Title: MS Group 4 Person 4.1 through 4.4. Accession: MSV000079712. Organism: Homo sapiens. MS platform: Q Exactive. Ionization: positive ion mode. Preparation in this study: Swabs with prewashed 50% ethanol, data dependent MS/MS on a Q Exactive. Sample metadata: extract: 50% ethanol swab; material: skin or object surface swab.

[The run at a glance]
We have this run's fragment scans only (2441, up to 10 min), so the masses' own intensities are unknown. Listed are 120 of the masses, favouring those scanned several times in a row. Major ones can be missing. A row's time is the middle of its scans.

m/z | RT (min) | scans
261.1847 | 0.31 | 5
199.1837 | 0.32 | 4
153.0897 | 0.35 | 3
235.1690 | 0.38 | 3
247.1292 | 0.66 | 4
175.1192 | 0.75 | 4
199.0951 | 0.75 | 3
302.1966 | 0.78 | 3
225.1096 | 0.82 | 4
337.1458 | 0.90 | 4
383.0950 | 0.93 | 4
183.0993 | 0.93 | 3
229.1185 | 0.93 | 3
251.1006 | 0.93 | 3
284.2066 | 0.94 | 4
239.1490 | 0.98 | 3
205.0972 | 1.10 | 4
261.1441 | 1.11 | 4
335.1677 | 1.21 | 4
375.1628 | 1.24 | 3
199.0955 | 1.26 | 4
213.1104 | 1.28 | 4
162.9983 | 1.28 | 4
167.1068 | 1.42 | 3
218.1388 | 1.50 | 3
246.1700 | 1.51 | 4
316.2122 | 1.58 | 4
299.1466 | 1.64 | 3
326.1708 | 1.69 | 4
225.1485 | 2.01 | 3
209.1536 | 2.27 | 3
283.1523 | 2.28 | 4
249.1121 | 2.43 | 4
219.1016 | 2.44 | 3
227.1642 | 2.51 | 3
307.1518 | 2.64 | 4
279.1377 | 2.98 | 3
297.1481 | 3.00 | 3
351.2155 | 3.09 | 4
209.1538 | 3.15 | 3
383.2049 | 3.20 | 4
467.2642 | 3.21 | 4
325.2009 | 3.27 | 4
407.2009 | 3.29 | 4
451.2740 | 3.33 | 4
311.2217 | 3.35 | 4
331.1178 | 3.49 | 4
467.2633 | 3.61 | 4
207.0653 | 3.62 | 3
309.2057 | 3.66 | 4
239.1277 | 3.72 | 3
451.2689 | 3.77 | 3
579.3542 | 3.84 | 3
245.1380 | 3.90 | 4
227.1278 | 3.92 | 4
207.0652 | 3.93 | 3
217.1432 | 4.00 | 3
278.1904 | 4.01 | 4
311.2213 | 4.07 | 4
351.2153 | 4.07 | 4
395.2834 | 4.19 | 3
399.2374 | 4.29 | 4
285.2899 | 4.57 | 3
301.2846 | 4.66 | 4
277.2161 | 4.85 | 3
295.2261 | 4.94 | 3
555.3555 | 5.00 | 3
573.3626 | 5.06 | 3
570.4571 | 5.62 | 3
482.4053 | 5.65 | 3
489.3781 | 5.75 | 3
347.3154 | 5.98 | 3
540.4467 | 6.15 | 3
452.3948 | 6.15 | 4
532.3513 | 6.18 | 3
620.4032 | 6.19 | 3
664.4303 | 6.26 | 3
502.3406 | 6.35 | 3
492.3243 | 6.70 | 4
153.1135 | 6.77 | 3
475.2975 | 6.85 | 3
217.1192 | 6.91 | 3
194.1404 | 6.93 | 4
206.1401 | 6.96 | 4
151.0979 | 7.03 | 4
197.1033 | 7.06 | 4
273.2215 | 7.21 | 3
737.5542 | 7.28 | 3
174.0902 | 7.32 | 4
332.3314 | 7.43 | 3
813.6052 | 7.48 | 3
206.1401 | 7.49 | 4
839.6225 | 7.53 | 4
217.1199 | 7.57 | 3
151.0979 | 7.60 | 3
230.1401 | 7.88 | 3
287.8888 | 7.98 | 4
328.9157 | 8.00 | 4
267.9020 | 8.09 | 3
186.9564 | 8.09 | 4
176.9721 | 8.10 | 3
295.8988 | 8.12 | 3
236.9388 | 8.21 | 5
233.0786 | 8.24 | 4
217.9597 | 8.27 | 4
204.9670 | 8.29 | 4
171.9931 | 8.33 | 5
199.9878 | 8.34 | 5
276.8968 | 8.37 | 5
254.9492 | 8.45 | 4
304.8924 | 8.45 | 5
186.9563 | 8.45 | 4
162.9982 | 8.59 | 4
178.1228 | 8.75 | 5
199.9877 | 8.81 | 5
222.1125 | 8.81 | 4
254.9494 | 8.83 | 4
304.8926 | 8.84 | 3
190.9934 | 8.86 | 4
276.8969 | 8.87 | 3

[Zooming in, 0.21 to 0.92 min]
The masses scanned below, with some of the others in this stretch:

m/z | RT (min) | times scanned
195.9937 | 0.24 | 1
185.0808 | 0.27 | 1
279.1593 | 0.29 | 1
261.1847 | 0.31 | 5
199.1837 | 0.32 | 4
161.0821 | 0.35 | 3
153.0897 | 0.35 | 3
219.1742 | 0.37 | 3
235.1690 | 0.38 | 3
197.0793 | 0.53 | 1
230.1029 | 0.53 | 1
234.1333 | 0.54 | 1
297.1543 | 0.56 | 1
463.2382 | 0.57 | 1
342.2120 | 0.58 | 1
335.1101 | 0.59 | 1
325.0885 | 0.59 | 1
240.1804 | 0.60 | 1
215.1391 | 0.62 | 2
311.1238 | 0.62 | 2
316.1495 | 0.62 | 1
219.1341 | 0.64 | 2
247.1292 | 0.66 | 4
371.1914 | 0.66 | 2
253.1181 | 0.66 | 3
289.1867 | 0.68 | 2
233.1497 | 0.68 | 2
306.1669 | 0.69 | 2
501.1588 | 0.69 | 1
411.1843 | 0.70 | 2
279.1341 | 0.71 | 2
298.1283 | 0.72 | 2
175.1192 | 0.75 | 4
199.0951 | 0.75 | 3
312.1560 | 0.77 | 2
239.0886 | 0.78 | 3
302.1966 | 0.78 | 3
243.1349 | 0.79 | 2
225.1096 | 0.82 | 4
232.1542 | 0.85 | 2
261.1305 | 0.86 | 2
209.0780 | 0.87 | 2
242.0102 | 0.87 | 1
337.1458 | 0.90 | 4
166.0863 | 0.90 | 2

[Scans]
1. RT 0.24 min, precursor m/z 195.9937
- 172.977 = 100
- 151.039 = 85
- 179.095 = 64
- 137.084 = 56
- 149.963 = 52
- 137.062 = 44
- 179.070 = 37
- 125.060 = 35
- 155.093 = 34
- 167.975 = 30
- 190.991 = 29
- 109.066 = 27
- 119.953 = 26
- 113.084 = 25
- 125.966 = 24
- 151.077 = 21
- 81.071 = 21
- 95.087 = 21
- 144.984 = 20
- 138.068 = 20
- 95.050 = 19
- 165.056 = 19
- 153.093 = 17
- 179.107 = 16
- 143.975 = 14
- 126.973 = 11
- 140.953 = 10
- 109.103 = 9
Unknown.

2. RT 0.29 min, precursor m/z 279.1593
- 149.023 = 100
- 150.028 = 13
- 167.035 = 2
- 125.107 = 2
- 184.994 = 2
Ion C16H23O4+, likely [M+H]+ of C16H22O4; structure open. Confidence 0.81. Class: Benzene and substituted derivatives.
Fragment ions:
149.023 C8H5O3+

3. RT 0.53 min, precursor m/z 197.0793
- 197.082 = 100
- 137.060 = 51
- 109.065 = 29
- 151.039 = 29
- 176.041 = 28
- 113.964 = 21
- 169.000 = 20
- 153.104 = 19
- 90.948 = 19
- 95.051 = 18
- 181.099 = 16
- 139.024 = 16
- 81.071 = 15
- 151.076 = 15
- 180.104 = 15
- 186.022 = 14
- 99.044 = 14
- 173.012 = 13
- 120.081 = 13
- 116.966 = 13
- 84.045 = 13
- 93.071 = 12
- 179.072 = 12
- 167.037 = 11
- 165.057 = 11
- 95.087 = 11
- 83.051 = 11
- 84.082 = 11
Fragments with one fitting formula: 120.081 C8H10N+, 109.065 C7H9O+, 99.044 C5H7O2+. Commonly read as 120.081 (phenylalanine immonium), though other structures fit.

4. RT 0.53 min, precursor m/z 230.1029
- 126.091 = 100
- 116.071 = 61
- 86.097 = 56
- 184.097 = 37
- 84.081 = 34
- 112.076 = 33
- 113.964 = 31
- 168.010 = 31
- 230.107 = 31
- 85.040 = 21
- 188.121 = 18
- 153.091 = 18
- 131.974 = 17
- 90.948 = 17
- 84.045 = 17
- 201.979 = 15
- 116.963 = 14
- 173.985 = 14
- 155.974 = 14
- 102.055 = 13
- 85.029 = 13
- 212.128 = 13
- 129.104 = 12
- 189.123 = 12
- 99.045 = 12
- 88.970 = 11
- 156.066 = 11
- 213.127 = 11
Tentative composition C10H16NO5+. Confidence 0.59.
Fragment ions:
84.045 C4H6NO+
84.081 C5H10N+
85.029 C4H5O2+
86.097 C5H12N+
99.045 C5H7O2+
102.055 C4H8NO2+
112.076 C6H10NO+
116.071 C5H10NO2+
126.091 C7H12NO+
153.091 C9H13O2+ loss of CH3NO3
156.066 C7H10NO3+ loss of C3H6O2
184.097 C9H14NO3+ loss of CH2O2

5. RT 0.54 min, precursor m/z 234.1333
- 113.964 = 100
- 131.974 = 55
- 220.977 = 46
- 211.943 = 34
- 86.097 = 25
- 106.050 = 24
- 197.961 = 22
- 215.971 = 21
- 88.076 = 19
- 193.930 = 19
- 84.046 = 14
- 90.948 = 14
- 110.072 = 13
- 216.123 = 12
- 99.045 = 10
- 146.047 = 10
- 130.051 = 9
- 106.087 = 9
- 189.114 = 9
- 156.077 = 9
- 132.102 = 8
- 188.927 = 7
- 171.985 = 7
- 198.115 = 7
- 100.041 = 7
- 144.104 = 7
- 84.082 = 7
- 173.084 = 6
Tentative composition C10H20NO5+. Some main peaks are unassigned, so the spectrum may be mixed.

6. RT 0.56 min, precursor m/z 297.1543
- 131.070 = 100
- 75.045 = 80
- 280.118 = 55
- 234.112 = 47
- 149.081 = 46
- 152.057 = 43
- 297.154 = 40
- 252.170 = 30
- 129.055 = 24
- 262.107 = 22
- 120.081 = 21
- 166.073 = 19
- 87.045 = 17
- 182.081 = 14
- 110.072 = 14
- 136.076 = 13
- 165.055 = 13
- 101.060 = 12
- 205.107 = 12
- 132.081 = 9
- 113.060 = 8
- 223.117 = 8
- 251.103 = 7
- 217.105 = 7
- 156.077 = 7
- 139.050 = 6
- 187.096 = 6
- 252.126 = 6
Fragments with one fitting formula: 156.077 C6H10N3O2+, 139.050 C6H7N2O2+, 136.076 C8H10NO+, 132.081 C9H10N+, 120.081 C8H10N+, 101.060 C5H9O2+, 87.045 C4H7O2+, 75.045 C3H7O2+. Commonly read as 120.081 (phenylalanine immonium), though other structures fit.

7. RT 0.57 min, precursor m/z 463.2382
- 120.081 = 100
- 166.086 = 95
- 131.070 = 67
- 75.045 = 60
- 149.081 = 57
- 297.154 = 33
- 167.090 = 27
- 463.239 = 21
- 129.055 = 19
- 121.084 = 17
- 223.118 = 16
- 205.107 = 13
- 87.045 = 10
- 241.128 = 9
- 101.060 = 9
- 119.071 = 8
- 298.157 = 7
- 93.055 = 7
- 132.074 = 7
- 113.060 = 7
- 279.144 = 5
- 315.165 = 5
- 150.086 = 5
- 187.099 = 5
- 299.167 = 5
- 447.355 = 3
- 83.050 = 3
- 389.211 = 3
Fragments with one fitting formula: 129.055 C6H9O3+, 120.081 C8H10N+, 119.071 C5H11O3+, 113.060 C6H9O2+, 101.060 C5H9O2+, 93.055 C3H9O3+, 87.045 C4H7O2+, 75.045 C3H7O2+. Commonly read as 120.081 (phenylalanine immonium), though other structures fit.

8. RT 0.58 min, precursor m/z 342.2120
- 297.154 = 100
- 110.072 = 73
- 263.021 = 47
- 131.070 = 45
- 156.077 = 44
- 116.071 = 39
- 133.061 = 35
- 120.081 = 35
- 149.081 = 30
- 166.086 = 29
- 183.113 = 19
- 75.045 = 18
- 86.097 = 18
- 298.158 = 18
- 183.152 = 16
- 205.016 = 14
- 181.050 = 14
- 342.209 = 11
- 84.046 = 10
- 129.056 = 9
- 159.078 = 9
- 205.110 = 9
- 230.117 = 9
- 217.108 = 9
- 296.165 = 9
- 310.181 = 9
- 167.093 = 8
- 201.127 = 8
Tentative composition C14H32NO8+. Confidence 0.51.
Fragment ions:
75.045 C3H7O2+
86.097 C5H12N+
116.071 C5H10NO2+
120.081 C8H10N+
131.070 C6H11O3+
149.081 C6H13O4+
166.086 C9H12NO2+
181.050 C9H9O4+
297.154 C12H25O8+ loss of C2H7N
342.209 C14H32NO8+ precursor

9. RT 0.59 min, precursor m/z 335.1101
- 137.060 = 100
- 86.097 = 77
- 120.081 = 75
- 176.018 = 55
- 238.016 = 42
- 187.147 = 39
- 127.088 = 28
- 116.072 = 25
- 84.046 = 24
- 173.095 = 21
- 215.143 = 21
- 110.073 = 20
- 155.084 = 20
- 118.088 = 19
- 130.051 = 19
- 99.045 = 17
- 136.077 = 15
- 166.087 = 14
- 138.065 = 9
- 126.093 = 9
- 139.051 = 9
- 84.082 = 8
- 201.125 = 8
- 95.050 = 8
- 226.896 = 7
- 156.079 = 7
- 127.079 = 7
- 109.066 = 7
Fragments with one fitting formula: 120.081 C8H10N+, 86.097 C5H12N+. Commonly read as 120.081 (phenylalanine immonium), 86.097 (leucine or isoleucine immonium), though other structures fit.

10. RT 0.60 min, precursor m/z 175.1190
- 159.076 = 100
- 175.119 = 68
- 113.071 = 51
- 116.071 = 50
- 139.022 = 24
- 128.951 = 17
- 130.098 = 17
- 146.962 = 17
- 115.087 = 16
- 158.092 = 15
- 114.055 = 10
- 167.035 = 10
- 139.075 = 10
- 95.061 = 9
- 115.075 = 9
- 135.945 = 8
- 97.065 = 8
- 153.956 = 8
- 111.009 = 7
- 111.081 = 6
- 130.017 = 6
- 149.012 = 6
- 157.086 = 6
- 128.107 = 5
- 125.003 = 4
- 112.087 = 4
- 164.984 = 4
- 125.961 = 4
The ion is C6H15N4O2+.

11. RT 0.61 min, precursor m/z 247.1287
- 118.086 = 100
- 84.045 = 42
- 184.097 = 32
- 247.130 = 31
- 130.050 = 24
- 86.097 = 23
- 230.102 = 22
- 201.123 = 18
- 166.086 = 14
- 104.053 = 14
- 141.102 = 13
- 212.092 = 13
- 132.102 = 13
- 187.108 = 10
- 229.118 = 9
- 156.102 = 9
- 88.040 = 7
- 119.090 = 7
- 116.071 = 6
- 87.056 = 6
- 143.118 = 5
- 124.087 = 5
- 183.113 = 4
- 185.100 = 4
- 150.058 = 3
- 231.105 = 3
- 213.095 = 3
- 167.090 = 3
Tentatively gamma-glutamylvaline, CC(C)C(NC(=O)CCC(N)C(=O)O)C(=O)O (C10H18N2O5, [M+H]+). Confidence 0.66. Class: Carboxylic acids and derivatives.
Fragment ions:
84.045 C4H6NO+
86.097 C5H12N+
87.056 C3H7N2O+
88.040 C3H6NO2+
116.071 C5H10NO2+
118.086 C5H12NO2+
130.050 C5H8NO3+
132.102 C6H14NO2+
141.102 C7H13N2O+
143.118 C7H15N2O+
156.102 C8H14NO2+ loss of C2H5NO3
166.086 C9H12NO2+
183.113 C9H15N2O2+ loss of CH2O2 + H2O
184.097 C9H14NO3+ loss of CH5NO2
187.108 C8H15N2O3+ loss of C2H4O2
201.123 C9H17N2O3+ loss of CH2O2
212.092 C10H14NO4+ loss of H2O + NH3
229.118 C10H17N2O4+ loss of H2O
230.102 C10H16NO5+ loss of NH3
247.130 C10H19N2O5+ precursor
Chance of each structure for C10H18N2O5 [M+H]+:
gamma-glutamylvaline, CC(C)C(NC(=O)CCC(N)C(=O)O)C(=O)O 66%
2-amino-5-[[(1S)-1-carboxybutyl]amino]-5-oxopentanoic acid, CCCC(NC(=O)CCC(N)C(=O)O)C(=O)O 8%
something else 26%

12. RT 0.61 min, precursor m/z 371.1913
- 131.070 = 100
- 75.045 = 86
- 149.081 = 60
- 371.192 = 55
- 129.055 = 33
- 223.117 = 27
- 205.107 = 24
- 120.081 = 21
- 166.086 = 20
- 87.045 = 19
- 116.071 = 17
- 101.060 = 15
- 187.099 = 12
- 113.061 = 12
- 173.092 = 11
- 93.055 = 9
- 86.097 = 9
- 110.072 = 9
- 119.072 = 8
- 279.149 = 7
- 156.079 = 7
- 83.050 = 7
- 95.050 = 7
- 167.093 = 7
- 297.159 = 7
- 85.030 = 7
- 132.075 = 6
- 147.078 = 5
Fragments with one fitting formula: 173.092 C7H13N2O3+, 120.081 C8H10N+, 116.071 C5H10NO2+, 101.060 C5H9O2+, 93.055 C3H9O3+, 87.045 C4H7O2+, 86.097 C5H12N+, 75.045 C3H7O2+. Commonly read as 120.081 (phenylalanine immonium), though other structures fit.

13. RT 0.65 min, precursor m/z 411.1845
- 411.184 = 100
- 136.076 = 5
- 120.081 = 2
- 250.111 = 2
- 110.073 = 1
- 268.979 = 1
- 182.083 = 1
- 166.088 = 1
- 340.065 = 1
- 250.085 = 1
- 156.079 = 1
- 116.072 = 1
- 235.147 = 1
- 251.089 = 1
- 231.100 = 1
Fragments with one fitting formula: 120.081 C8H10N+. Commonly read as 120.081 (phenylalanine immonium), though other structures fit. Candidate ion formulas, none certain: C22H27N4O2S+ 0.34.

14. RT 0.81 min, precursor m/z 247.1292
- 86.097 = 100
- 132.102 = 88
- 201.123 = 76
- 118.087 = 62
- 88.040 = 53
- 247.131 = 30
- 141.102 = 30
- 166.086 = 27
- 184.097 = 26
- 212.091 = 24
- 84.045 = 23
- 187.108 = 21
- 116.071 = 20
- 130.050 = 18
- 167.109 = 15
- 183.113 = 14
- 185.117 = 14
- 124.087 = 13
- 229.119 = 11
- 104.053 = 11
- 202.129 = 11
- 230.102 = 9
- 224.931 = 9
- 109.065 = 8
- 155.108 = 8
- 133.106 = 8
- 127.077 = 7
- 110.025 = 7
Ion C10H19N2O5+, likely [M+H]+ of C10H18N2O5; structure open. Confidence 1.00. Class: Carboxylic acids and derivatives.
Fragment ions:
84.045 C4H6NO+
86.097 C5H12N+
88.040 C3H6NO2+
109.065 C7H9O+
116.071 C5H10NO2+
118.087 C5H12NO2+
130.050 C5H8NO3+
132.102 C6H14NO2+
141.102 C7H13N2O+
166.086 C9H12NO2+
183.113 C9H15N2O2+ loss of CH2O2 + H2O
184.097 C9H14NO3+ loss of CH5NO2
187.108 C8H15N2O3+ loss of C2H4O2
201.123 C9H17N2O3+ loss of CH2O2
212.091 C10H14NO4+ loss of H2O + NH3
229.119 C10H17N2O4+ loss of H2O
230.102 C10H16NO5+ loss of NH3
247.131 C10H19N2O5+ precursor

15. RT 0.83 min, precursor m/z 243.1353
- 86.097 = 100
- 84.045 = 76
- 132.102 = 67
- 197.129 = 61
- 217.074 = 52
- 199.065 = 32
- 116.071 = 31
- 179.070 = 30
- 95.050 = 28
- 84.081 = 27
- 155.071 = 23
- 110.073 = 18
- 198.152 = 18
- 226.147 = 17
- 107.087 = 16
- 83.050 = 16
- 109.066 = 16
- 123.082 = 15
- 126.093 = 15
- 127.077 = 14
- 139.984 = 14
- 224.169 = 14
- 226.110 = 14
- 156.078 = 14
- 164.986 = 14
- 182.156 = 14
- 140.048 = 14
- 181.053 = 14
Ion C11H19N2O4+, likely [M+H]+ of C11H18N2O4; structure open. A better scan would help confirm this. Confidence 0.76.
Fragment ions:
84.045 C4H6NO+
84.081 C5H10N+
86.097 C5H12N+
95.050 C6H7O+
116.071 C5H10NO2+
132.102 C6H14NO2+
155.071 C8H11O3+ loss of C3H8N2O
179.070 C10H11O3+
197.129 C10H17N2O2+ loss of CH2O2
Chance of each structure for C11H18N2O4 [M+H]+:
Pyroglutamylleucine, CC(C)CC(NC(=O)C1CCC(=O)N1)C(=O)O 11%
CC(C)CC1NC(=O)C(CCC(=O)O)NC1=O 3%
something else 86%

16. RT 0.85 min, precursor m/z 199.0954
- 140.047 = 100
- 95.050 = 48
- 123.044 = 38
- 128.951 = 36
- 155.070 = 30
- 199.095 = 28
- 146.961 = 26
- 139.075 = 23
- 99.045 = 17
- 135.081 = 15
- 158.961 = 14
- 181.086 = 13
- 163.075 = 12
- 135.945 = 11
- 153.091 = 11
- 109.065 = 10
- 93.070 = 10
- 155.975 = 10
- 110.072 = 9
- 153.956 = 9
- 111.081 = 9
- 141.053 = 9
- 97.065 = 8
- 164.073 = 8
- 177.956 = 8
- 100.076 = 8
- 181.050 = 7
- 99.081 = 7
Ion C10H15O4+, likely [M+H]+ of C10H14O4; structure open. A better scan would help confirm this. Confidence 0.85.
Fragment ions:
93.070 C7H9+
95.050 C6H7O+
97.065 C6H9O+
99.045 C5H7O2+
99.081 C6H11O+
109.065 C7H9O+ loss of C3H6O3
111.081 C7H11O+ loss of C3H4O3
123.044 C7H7O2+ loss of C3H8O2
135.081 C9H11O+ loss of CH2O2 + H2O
139.075 C8H11O2+ loss of C2H4O2
140.047 C7H8O3+•
153.091 C9H13O2+ loss of CH2O2
155.070 C8H11O3+ loss of C2H4O
163.075 C10H11O2+ loss of 2 H2O
181.086 C10H13O3+ loss of H2O
199.095 C10H15O4+ precursor

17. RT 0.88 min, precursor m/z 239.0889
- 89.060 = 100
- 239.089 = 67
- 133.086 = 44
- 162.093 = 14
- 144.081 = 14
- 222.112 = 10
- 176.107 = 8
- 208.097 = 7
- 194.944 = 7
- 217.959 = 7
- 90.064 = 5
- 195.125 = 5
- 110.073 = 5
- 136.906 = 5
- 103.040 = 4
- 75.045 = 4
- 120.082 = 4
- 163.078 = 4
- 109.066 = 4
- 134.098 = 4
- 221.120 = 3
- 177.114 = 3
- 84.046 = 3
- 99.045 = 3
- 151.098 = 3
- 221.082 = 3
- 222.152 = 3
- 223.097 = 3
Tentative composition C10H16NaO5+. Another ion of the same compound would help confirm this. Confidence 0.71.
Fragment ions:
89.060 C4H9O2+
133.086 C6H13O3+
239.089 C10H16NaO5+ precursor

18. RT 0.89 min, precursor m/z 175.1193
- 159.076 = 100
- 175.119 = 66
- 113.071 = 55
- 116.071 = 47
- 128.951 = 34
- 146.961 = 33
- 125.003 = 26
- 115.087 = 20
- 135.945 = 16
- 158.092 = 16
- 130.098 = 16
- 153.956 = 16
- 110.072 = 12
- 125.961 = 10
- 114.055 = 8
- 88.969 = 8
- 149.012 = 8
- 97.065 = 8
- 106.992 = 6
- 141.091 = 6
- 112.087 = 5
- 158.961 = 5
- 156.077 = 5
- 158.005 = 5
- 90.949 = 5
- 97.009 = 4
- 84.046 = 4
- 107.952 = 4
The ion is C6H15N4O2+.

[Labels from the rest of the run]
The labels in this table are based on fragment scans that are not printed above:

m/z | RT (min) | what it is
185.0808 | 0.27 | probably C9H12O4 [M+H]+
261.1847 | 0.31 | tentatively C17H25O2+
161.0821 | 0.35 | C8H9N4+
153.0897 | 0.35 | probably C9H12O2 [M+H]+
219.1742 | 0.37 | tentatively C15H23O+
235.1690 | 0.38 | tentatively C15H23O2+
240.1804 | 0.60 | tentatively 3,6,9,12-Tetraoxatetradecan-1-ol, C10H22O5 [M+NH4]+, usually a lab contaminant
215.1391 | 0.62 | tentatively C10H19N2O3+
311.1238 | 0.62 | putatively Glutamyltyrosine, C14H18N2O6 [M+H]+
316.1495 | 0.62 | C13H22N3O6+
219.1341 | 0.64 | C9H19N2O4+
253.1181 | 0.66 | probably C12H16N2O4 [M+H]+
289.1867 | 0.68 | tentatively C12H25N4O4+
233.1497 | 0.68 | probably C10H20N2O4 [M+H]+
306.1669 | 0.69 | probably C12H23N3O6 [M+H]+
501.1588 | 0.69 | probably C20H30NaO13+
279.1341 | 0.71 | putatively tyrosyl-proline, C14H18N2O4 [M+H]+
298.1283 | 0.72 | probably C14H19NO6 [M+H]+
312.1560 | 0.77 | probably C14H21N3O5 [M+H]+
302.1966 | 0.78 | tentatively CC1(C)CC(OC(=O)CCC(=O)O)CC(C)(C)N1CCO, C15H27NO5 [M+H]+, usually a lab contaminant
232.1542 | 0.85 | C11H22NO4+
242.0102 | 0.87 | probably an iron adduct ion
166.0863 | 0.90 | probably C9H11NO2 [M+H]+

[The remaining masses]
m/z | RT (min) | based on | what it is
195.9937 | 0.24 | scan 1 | unlabelled
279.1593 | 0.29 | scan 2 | probably C16H22O4 [M+H]+
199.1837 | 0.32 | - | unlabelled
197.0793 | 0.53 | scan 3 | unlabelled
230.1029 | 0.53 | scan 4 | tentatively C10H16NO5+
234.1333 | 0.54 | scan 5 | tentatively C10H20NO5+ (the spectrum may be mixed)
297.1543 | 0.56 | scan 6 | unlabelled
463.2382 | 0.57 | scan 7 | unlabelled
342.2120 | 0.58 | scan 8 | tentatively C14H32NO8+
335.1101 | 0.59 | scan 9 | unlabelled
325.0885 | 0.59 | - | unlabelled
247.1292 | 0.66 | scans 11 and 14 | tentatively gamma-glutamylvaline, C10H18N2O5 [M+H]+
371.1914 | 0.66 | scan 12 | unlabelled
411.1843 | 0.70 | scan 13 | unlabelled
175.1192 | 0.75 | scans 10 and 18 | probably C6H15N4O2+
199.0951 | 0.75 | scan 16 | probably C10H14O4 [M+H]+
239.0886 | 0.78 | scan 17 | tentatively C10H16NaO5+
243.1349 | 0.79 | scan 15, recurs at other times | probably C11H18N2O4 [M+H]+ (perhaps background, or a peak's tail)
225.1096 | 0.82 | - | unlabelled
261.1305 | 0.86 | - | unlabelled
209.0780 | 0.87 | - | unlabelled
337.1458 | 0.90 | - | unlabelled